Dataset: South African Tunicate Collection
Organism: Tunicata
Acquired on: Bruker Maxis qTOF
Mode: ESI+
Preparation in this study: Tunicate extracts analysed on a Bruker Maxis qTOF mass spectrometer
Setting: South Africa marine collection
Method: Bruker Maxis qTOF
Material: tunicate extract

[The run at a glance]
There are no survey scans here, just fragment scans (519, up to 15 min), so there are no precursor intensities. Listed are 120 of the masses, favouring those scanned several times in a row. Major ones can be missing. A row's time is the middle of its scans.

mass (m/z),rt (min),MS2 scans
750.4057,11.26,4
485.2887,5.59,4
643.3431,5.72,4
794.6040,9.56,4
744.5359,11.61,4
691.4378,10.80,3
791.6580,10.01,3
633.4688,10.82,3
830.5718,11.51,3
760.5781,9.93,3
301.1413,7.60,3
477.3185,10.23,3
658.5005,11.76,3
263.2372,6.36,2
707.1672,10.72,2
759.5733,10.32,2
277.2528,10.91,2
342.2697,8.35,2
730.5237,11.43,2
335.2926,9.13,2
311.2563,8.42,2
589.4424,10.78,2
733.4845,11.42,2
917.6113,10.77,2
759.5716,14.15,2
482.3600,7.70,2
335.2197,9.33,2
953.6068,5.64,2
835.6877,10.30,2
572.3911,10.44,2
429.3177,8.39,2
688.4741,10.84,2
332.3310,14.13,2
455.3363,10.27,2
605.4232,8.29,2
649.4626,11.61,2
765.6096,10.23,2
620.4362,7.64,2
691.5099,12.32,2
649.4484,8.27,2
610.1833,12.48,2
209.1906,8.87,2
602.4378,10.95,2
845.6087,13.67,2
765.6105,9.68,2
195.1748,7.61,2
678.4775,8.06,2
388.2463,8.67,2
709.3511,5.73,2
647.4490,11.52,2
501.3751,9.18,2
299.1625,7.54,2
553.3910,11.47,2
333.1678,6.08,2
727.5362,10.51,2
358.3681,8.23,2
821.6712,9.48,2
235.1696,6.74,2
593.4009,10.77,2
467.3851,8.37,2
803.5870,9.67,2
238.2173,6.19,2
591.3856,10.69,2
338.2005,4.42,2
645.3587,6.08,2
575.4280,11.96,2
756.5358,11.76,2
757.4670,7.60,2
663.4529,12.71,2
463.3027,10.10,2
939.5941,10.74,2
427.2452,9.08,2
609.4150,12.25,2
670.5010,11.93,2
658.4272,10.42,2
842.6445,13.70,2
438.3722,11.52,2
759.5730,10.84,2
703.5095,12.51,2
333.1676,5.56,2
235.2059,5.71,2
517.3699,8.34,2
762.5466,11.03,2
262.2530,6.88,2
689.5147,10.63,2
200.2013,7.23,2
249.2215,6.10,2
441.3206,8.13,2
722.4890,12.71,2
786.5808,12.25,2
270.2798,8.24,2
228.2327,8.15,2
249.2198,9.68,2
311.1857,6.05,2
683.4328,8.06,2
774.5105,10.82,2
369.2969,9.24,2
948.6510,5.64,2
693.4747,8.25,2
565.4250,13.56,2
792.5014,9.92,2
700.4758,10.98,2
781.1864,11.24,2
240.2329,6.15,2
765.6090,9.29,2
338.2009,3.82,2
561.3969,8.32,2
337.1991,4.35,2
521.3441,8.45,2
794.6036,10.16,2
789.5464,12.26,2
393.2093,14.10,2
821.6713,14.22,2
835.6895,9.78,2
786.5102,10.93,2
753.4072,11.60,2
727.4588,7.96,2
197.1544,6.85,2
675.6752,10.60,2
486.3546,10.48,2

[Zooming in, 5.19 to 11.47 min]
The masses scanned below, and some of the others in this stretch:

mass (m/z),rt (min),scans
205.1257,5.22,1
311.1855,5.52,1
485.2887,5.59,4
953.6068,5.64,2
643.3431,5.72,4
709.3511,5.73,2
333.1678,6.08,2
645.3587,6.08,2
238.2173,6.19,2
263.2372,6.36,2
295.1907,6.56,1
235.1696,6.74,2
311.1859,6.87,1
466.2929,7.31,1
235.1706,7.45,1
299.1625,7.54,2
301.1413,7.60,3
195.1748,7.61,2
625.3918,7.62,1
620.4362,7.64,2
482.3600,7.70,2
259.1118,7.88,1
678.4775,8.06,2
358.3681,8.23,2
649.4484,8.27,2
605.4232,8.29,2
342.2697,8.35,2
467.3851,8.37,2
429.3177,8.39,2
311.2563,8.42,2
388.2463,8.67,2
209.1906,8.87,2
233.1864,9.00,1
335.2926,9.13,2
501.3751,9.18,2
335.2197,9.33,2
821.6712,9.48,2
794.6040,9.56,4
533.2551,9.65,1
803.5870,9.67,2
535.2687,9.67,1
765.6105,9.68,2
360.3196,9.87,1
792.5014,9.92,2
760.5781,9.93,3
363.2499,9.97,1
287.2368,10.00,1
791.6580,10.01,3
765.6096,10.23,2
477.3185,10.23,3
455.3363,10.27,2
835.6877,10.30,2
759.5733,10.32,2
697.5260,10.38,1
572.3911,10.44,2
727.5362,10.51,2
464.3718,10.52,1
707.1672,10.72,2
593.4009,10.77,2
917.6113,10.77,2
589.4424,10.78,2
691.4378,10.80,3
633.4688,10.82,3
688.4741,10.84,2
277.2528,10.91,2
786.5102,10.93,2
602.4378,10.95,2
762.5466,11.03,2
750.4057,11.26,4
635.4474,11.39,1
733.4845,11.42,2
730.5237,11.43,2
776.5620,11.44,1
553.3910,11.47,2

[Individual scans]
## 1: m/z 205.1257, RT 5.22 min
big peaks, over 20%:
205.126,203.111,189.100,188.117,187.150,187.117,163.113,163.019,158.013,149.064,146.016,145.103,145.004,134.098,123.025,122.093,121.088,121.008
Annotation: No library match. No formula scored well. Mass differences fit C4H8 to 149.064. Low-mass fragments fit 163.113 C11H15O+.

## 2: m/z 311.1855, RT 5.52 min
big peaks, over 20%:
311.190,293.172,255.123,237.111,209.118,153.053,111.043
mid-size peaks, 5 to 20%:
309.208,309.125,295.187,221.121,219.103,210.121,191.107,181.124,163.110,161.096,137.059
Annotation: Best ion formula, uncertain: C17H27O5+. (p = 0.64).
Peak assignments:
- m/z 255.123 C13H19O5+ (C4H8 lost)
- m/z 237.111 C13H17O4+ (C4H10O lost)
- m/z 209.118 C12H17O3+ (C5H10O2 lost)
- m/z 191.107 C12H15O2+ (C5H12O3 lost)
- m/z 181.124 C11H17O2+ (C6H10O3 lost)
- m/z 161.096 C11H13O+ (C6H14O4 lost)
- m/z 137.059 C8H9O2+ (C9H18O3 lost)

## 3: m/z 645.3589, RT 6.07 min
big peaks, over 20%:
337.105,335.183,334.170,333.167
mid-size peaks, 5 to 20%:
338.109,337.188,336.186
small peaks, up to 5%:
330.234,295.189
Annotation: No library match. Formula candidates: C34H54NaO10+, score 0.09.

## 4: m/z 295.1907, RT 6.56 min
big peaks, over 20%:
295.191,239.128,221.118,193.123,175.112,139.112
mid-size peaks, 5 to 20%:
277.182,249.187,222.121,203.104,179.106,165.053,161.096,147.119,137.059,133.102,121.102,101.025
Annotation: The ion is C17H27O4+. (p = 0.99).
Peak assignments:
- m/z 295.191 C17H27O4+ precursor
- m/z 277.182 C17H25O3+ (H2O lost)
- m/z 249.187 C16H25O2+ (CH2O2 lost)
- m/z 239.128 C13H19O4+ (C4H8 lost)
- m/z 221.118 C13H17O3+ (C4H10O lost)
- m/z 193.123 C12H17O2+ (C5H10O2 lost)
- m/z 179.106 C11H15O2+ (C6H12O2 lost)
- m/z 175.112 C12H15O+ (C5H12O3 lost)
- m/z 161.096 C11H13O+ (C6H14O3 lost)
- m/z 139.112 C9H15O+ (C8H12O3 lost)
- m/z 137.059 C8H9O2+ (C9H18O2 lost)
- m/z 133.102 C10H13+ (C7H14O4 lost)
- m/z 121.102 C9H13+ (C8H14O4 lost)
- m/z 101.025 C4H5O3+ (C13H22O lost)

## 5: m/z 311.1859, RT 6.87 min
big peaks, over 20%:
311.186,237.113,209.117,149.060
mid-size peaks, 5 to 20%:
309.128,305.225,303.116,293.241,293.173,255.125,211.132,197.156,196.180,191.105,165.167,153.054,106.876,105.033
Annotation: Best ion formula, uncertain: C17H27O5+. The call may need more than this one scan. (p = 0.63).
Peak assignments:
- m/z 311.186 C17H27O5+ precursor
- m/z 255.125 C13H19O5+ (C4H8 lost)
- m/z 237.113 C13H17O4+ (C4H10O lost)
- m/z 211.132 C12H19O3+ (C5H8O2 lost)
- m/z 209.117 C12H17O3+ (C5H10O2 lost)
- m/z 153.054 C8H9O3+ (C9H18O2 lost)
- m/z 149.060 C9H9O2+ (C8H18O3 lost)
- m/z 105.033 C7H5O+

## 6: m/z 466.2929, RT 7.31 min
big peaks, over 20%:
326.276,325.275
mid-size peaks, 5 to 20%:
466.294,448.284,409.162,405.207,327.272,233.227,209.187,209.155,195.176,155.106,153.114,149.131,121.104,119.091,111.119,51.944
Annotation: Level 3: LPE 17:1 | C22H44NO7P | [M+H]+.
Peak assignments:
- m/z 466.294 C22H45NO7P+ precursor
- m/z 448.284 C22H43NO6P+ (H2O lost)
- m/z 325.275 C20H37O3+ (C2H8NO4P lost)
- m/z 233.227 C17H29+
- m/z 209.155 C13H21O2+
- m/z 195.176 C13H23O+
- m/z 155.106 C9H15O2+

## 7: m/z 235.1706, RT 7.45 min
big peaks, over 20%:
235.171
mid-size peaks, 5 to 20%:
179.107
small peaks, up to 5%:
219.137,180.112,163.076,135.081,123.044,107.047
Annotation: 3,5-Ditert-butyl-4-hydroxybenzaldehyde, CC(C)(C)c1cc(C=O)cc(C(C)(C)C)c1O; C15H22O2, [M+H]+. No standard was run. (p = 0.90).
Ranked candidates for C15H22O2 [M+H]+:
- 3,5-Ditert-butyl-4-hydroxybenzaldehyde, CC(C)(C)c1cc(C=O)cc(C(C)(C)C)c1O: 0.90
- 3,5-Di-tert-butylsalicylaldehyde, CC(C)(C)c1cc(C=O)c(O)c(C(C)(C)C)c1: 0.05
- something else: 0.05
Peak assignments:
- m/z 235.171 C15H23O2+ precursor
- m/z 179.107 C11H15O2+ (C4H8 lost)
- m/z 163.076 C10H11O2+ (C5H12 lost)
- m/z 135.081 C9H11O+ (C6H12O lost)
- m/z 123.044 C7H7O2+ (C8H16 lost)

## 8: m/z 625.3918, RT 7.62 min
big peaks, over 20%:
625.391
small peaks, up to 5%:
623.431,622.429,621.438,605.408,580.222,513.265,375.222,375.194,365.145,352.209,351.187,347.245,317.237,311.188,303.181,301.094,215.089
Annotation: The ion is C32H58NaO10+. Another ion of the same compound would help confirm this.

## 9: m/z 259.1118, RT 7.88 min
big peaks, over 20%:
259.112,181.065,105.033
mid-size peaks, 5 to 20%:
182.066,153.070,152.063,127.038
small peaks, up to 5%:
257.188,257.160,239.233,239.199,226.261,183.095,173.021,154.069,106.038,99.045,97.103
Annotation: C19H15O+; most likely C19H14O as [M+H]+. No structure assigned. (p = 0.93). Likely class: Benzene and substituted derivatives.
Ranked candidates for C19H14O [M+H]+:
- O=C(c1ccccc1)c1ccc(-c2ccccc2)cc1: 0.42
- O=C(c1ccccc1)c1ccc2c3c(cccc13)CC2: 0.03
- something else: 0.55
Peak assignments:
- m/z 259.112 C19H15O+ precursor
- m/z 181.065 C13H9O+ (C6H6 lost)
- m/z 153.070 C12H9+ (C7H6O lost)
- m/z 105.033 C7H5O+ (C12H10 lost)

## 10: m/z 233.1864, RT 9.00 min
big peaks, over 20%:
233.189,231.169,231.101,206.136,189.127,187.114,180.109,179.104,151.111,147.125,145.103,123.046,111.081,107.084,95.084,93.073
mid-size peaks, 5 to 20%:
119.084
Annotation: Best ion formula, uncertain: C14H26NaO+. Another ion of the same compound would help confirm this.

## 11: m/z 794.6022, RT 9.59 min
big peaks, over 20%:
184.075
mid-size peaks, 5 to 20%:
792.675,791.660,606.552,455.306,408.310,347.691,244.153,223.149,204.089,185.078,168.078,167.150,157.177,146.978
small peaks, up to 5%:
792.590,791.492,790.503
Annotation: C46H85NO7P+; most likely C46H84NO7P as [M+H]+. No structure assigned. (p = 1.00).
Peak assignments:
- m/z 408.310 C24H42NO4+
- m/z 244.153 C12H22NO4+
- m/z 223.149 C17H19+
- m/z 168.078 C5H15NO3P+

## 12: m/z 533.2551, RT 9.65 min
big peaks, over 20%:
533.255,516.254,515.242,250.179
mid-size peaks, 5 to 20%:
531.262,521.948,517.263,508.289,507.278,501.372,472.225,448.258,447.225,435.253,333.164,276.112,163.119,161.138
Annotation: Ion C26H30FN10O2+; neutral C26H29FN10O2, RDBE 17; structure open.
Peak assignments:
- m/z 533.255 C26H30FN10O2+ precursor
- m/z 515.242 C26H28FN10O+ (H2O lost)
- m/z 448.258 C23H30N9O+ (C3FNO lost)
- m/z 447.225 C23H27N8O2+ (C3H3FN2 lost)
- m/z 163.119 C5H15N4O2+

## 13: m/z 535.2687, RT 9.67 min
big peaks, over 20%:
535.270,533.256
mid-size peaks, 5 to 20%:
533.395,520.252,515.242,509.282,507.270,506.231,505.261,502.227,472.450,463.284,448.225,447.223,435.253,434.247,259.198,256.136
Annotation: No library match. No formula scored well. Mass differences fit CH2O to 505.261.

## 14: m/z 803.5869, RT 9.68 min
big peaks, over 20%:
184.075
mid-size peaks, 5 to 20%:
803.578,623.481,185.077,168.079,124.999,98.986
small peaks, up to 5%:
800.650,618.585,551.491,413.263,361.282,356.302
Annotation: Best ion formula, uncertain: C43H84N2O9P+. (p = 0.53).
Peak assignments:
- m/z 618.585 C40H76NO3+ (C3H8NO6P lost)
- m/z 551.491 C30H68N2O4P+
- m/z 168.079 C5H15NO3P+

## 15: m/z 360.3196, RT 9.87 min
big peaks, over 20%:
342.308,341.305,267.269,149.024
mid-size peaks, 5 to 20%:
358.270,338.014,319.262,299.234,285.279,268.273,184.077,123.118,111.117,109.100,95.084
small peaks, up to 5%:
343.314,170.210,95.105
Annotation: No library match. Formula candidates: C19H42N3O3+, score 0.57. If right, neutral C19H41N3O3, [M+H]+. Under C19H42N3O3+: fragment formulas: 285.279 C18H37O2+, 267.269 C18H35O+, 123.118 C9H15+, 111.117 C8H15+, 109.100 C8H13+.

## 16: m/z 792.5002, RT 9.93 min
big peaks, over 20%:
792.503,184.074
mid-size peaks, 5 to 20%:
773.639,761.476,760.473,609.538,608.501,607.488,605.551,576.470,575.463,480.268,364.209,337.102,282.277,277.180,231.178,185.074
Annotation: Likely the lipid PS 34:2;O2 (C40H74NO12P, [M+H]+). (p = 0.82).
Peak assignments:
- m/z 792.503 C40H75NO12P+ precursor
- m/z 760.473 C39H71NO11P+ (CH4O lost)
- m/z 608.501 C33H71NO6P+ (C7H4O6 lost)
- m/z 607.488 C37H68O4P+ (C3H7NO8 lost)
- m/z 605.551 C39H73O4+ (CH2NO8P lost)
- m/z 364.209 C27H26N+
- m/z 277.180 C17H25O3+
- m/z 184.074 C5H15NO4P+

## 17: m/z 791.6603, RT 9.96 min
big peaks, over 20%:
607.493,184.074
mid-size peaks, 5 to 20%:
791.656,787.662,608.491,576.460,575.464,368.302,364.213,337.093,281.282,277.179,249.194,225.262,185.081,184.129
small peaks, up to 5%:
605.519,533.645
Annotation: Tentatively the lipid PC O-36:1 (C44H88NO7P, [M+NH4]+). (p = 0.58).
Peak assignments:
- m/z 791.656 C44H92N2O7P+ precursor
- m/z 281.282 C19H37O+
- m/z 277.179 C17H25O3+
- m/z 185.081 C9H13O4+
- m/z 184.074 C5H15NO4P+

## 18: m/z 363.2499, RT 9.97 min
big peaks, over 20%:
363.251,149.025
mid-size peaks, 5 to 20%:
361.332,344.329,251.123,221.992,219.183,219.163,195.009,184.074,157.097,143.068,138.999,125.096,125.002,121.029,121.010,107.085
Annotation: Likely Diheptyl phthalate, CCCCCCCOC(=O)c1ccccc1C(=O)OCCCCCCC or a close isomer (C22H34O4, [M+H]+). A better scan would help confirm this. (p = 0.71).
Ranked candidates for C22H34O4 [M+H]+:
- Diheptyl phthalate, CCCCCCCOC(=O)c1ccccc1C(=O)OCCCCCCC: 0.16
- 2-tetradecoxycarbonylbenzoic acid, CCCCCCCCCCCCCCOC(=O)c1ccccc1C(=O)O: 0.04
- 2-O-nonyl 1-O-pentyl benzene-1,2-dicarboxylate, CCCCCCCCCOC(=O)c1ccccc1C(=O)OCCCCC: 0.03
- Diisoheptyl phthalate, CC(C)CCCCOC(=O)c1ccccc1C(=O)OCCCCC(C)C: 0.03
- something else: 0.74
Peak assignments:
- m/z 363.251 C22H35O4+ precursor
- m/z 149.025 C8H5O3+
- m/z 125.096 C8H13O+
- m/z 121.029 C7H5O2+
- m/z 107.085 C8H11+

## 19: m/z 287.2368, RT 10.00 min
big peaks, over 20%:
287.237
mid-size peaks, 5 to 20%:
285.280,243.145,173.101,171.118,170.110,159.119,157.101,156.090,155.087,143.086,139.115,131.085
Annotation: The ion is C20H31O+. (p = 0.97).
Peak assignments:
- m/z 287.237 C20H31O+ precursor
- m/z 171.118 C13H15+ (C7H16O lost)
- m/z 157.101 C12H13+ (C8H18O lost)
- m/z 155.087 C12H11+
- m/z 143.086 C11H11+ (C9H20O lost)
- m/z 131.085 C10H11+ (C10H20O lost)

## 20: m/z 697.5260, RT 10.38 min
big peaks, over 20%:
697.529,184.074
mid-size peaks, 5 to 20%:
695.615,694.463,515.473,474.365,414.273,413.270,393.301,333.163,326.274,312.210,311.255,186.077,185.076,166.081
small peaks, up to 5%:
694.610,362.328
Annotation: Best ion formula, uncertain: C39H74N2O6P+. (p = 0.53).
Peak assignments:
- m/z 697.529 C39H74N2O6P+ precursor
- m/z 184.074 C5H15NO4P+

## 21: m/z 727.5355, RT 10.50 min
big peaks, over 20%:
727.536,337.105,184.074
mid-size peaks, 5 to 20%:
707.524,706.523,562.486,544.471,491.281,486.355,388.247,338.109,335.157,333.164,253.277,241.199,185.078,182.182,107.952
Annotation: Best ion formula, uncertain: C40H76N2O7P+. (p = 0.58).
Peak assignments:
- m/z 727.536 C40H76N2O7P+ precursor
- m/z 562.486 C35H64NO4+ (C5H12NO3P lost)
- m/z 544.471 C35H62NO3+ (C5H14NO4P lost)
- m/z 486.355 C23H53NO7P+
- m/z 184.074 C5H15NO4P+

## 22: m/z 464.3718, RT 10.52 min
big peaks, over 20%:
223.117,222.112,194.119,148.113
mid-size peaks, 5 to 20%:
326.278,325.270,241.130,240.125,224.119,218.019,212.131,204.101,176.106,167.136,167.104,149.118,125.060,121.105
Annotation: The ion is C28H50NO4+. (p = 0.93). Likely class: Fatty Acyls.
Peak assignments:
- m/z 240.125 C12H18NO4+
- m/z 222.112 C12H16NO3+
- m/z 204.101 C12H14NO2+
- m/z 194.119 C11H16NO2+
- m/z 176.106 C11H14NO+
- m/z 148.113 C10H14N+
- m/z 125.060 C7H9O2+

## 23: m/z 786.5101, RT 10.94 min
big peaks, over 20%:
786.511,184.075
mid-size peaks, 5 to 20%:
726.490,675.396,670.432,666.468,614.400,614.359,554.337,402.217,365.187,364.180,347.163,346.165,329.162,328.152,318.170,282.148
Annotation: Formula only (level 4): ion C45H73NO8P+; adduct uncertain.
Peak assignments:
- m/z 786.511 C45H73NO8P+ precursor
- m/z 726.490 C43H69NO6P+ (C2H4O2 lost)
- m/z 666.468 C41H65NO4P+ (C4H8O4 lost)
- m/z 614.400 C36H57NO5P+ (C9H16O3 lost)
- m/z 614.359 C35H53NO6P+ (C10H20O2 lost)
- m/z 365.187 C20H30O4P+
- m/z 184.075 C12H10NO+

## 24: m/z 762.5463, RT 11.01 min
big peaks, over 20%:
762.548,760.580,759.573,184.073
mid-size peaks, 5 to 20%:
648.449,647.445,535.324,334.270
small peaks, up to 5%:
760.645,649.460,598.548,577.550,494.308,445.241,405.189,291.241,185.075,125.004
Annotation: ether phosphatidylcholine; PC O-36:7; C44H76NO7P; [M+H]+.
Peak assignments:
- m/z 762.548 C44H77NO7P+ precursor
- m/z 649.460 C38H66O6P+ (C6H11NO lost)
- m/z 647.445 C38H64O6P+ (C6H13NO lost)
- m/z 494.308 C27H45NO5P+
- m/z 184.073 C5H15NO4P+

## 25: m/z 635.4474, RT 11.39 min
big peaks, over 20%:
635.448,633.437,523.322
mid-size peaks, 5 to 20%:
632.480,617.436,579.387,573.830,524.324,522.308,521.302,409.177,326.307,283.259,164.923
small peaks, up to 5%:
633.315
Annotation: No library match. Formula candidates: C44H59O3+, score 0.52. If right, neutral C44H58O3, [M+H]+. Under C44H59O3+: fragments: 617.436 C44H57O2+, 579.387 C40H51O3+, 523.322 C36H43O3+, 521.302 C36H41O3+, 409.177 C28H25O3+. Mass differences fit H2O to 617.436, C4H8 to 579.387.

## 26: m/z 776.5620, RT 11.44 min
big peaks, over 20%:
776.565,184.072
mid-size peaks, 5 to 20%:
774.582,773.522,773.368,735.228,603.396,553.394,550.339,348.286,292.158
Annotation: Formula only (level 4): ion C45H79NO7P+; adduct uncertain.
Peak assignments:
- m/z 776.565 C45H79NO7P+ precursor
- m/z 184.072 C5H15NO4P+

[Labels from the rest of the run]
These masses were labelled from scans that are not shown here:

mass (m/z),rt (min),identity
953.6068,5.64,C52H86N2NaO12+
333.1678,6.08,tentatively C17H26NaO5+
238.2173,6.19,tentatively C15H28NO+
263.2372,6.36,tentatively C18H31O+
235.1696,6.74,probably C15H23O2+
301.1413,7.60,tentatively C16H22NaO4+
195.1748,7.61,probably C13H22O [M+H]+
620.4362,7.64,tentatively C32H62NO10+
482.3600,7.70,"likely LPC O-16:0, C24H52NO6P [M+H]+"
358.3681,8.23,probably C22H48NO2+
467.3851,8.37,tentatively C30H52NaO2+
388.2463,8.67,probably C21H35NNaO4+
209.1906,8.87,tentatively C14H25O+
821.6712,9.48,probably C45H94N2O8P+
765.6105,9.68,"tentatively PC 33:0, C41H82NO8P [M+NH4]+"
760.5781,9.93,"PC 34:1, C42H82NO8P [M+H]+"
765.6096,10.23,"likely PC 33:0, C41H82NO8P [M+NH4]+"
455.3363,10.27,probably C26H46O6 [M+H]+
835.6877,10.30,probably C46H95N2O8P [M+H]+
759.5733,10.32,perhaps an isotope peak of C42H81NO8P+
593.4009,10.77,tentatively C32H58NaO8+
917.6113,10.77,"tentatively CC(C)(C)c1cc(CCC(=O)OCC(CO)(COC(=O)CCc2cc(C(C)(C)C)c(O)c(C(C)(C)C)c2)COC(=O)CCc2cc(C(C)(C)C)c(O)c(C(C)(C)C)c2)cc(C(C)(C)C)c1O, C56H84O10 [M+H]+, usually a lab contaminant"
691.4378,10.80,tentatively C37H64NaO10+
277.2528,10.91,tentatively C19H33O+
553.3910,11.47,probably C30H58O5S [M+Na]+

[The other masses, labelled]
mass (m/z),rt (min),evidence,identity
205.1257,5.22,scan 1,not assigned
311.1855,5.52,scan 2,tentatively C17H27O5+
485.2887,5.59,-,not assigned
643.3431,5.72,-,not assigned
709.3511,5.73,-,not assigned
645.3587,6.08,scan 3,not assigned
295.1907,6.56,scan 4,C17H27O4+
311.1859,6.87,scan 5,tentatively C17H27O5+
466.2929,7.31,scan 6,"LPE 17:1, C22H44NO7P [M+H]+"
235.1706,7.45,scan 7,"3,5-Ditert-butyl-4-hydroxybenzaldehyde, C15H22O2 [M+H]+, usually a lab contaminant"
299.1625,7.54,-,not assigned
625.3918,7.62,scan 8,probably C32H58NaO10+
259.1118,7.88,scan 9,probably C19H14O [M+H]+
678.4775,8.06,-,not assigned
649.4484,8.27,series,"likely an ethoxylated polymer, one of a series with steps of C2H4O"
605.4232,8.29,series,"likely an ethoxylated polymer, one of a series with steps of C2H4O"
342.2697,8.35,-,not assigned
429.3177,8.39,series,"likely an ethoxylated polymer, one of a series with steps of C2H4O"
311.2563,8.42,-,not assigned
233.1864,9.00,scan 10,tentatively C14H26NaO+
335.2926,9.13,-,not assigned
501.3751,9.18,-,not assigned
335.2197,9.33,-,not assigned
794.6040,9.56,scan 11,probably C46H84NO7P [M+H]+
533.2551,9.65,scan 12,C26H30FN10O2+
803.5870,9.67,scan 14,tentatively C43H84N2O9P+
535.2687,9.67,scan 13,not assigned
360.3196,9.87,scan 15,not assigned
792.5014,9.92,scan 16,"likely PS 34:2;O2, C40H74NO12P [M+H]+"
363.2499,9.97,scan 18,"likely Diheptyl phthalate or an isomer, C22H34O4 [M+H]+, usually a lab contaminant"
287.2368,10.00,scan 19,C20H31O+
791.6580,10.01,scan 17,"tentatively PC O-36:1, C44H88NO7P [M+NH4]+"
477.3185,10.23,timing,probably [M+Na]+ of the molecule that gives 455.3363 (C26H46O6)
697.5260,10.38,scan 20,tentatively C39H74N2O6P+
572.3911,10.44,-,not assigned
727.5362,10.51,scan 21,tentatively C40H76N2O7P+
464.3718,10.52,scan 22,C28H50NO4+
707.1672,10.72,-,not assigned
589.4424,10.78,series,"likely an ethoxylated polymer, one of a series with steps of C2H4O"
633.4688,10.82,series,"likely an ethoxylated polymer, one of a series with steps of C2H4O"
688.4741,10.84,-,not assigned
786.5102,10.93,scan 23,C45H73NO8P+
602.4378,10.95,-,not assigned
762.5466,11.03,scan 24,"PC O-36:7, C44H76NO7P [M+H]+"
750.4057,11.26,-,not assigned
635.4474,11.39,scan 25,not assigned
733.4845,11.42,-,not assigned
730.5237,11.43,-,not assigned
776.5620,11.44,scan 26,C45H79NO7P+

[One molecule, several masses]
- At 10.27 min, 2 masses probably come from one molecule, C26H46O6: 455.3363 [M+H]+ and 477.3185 [M+Na]+.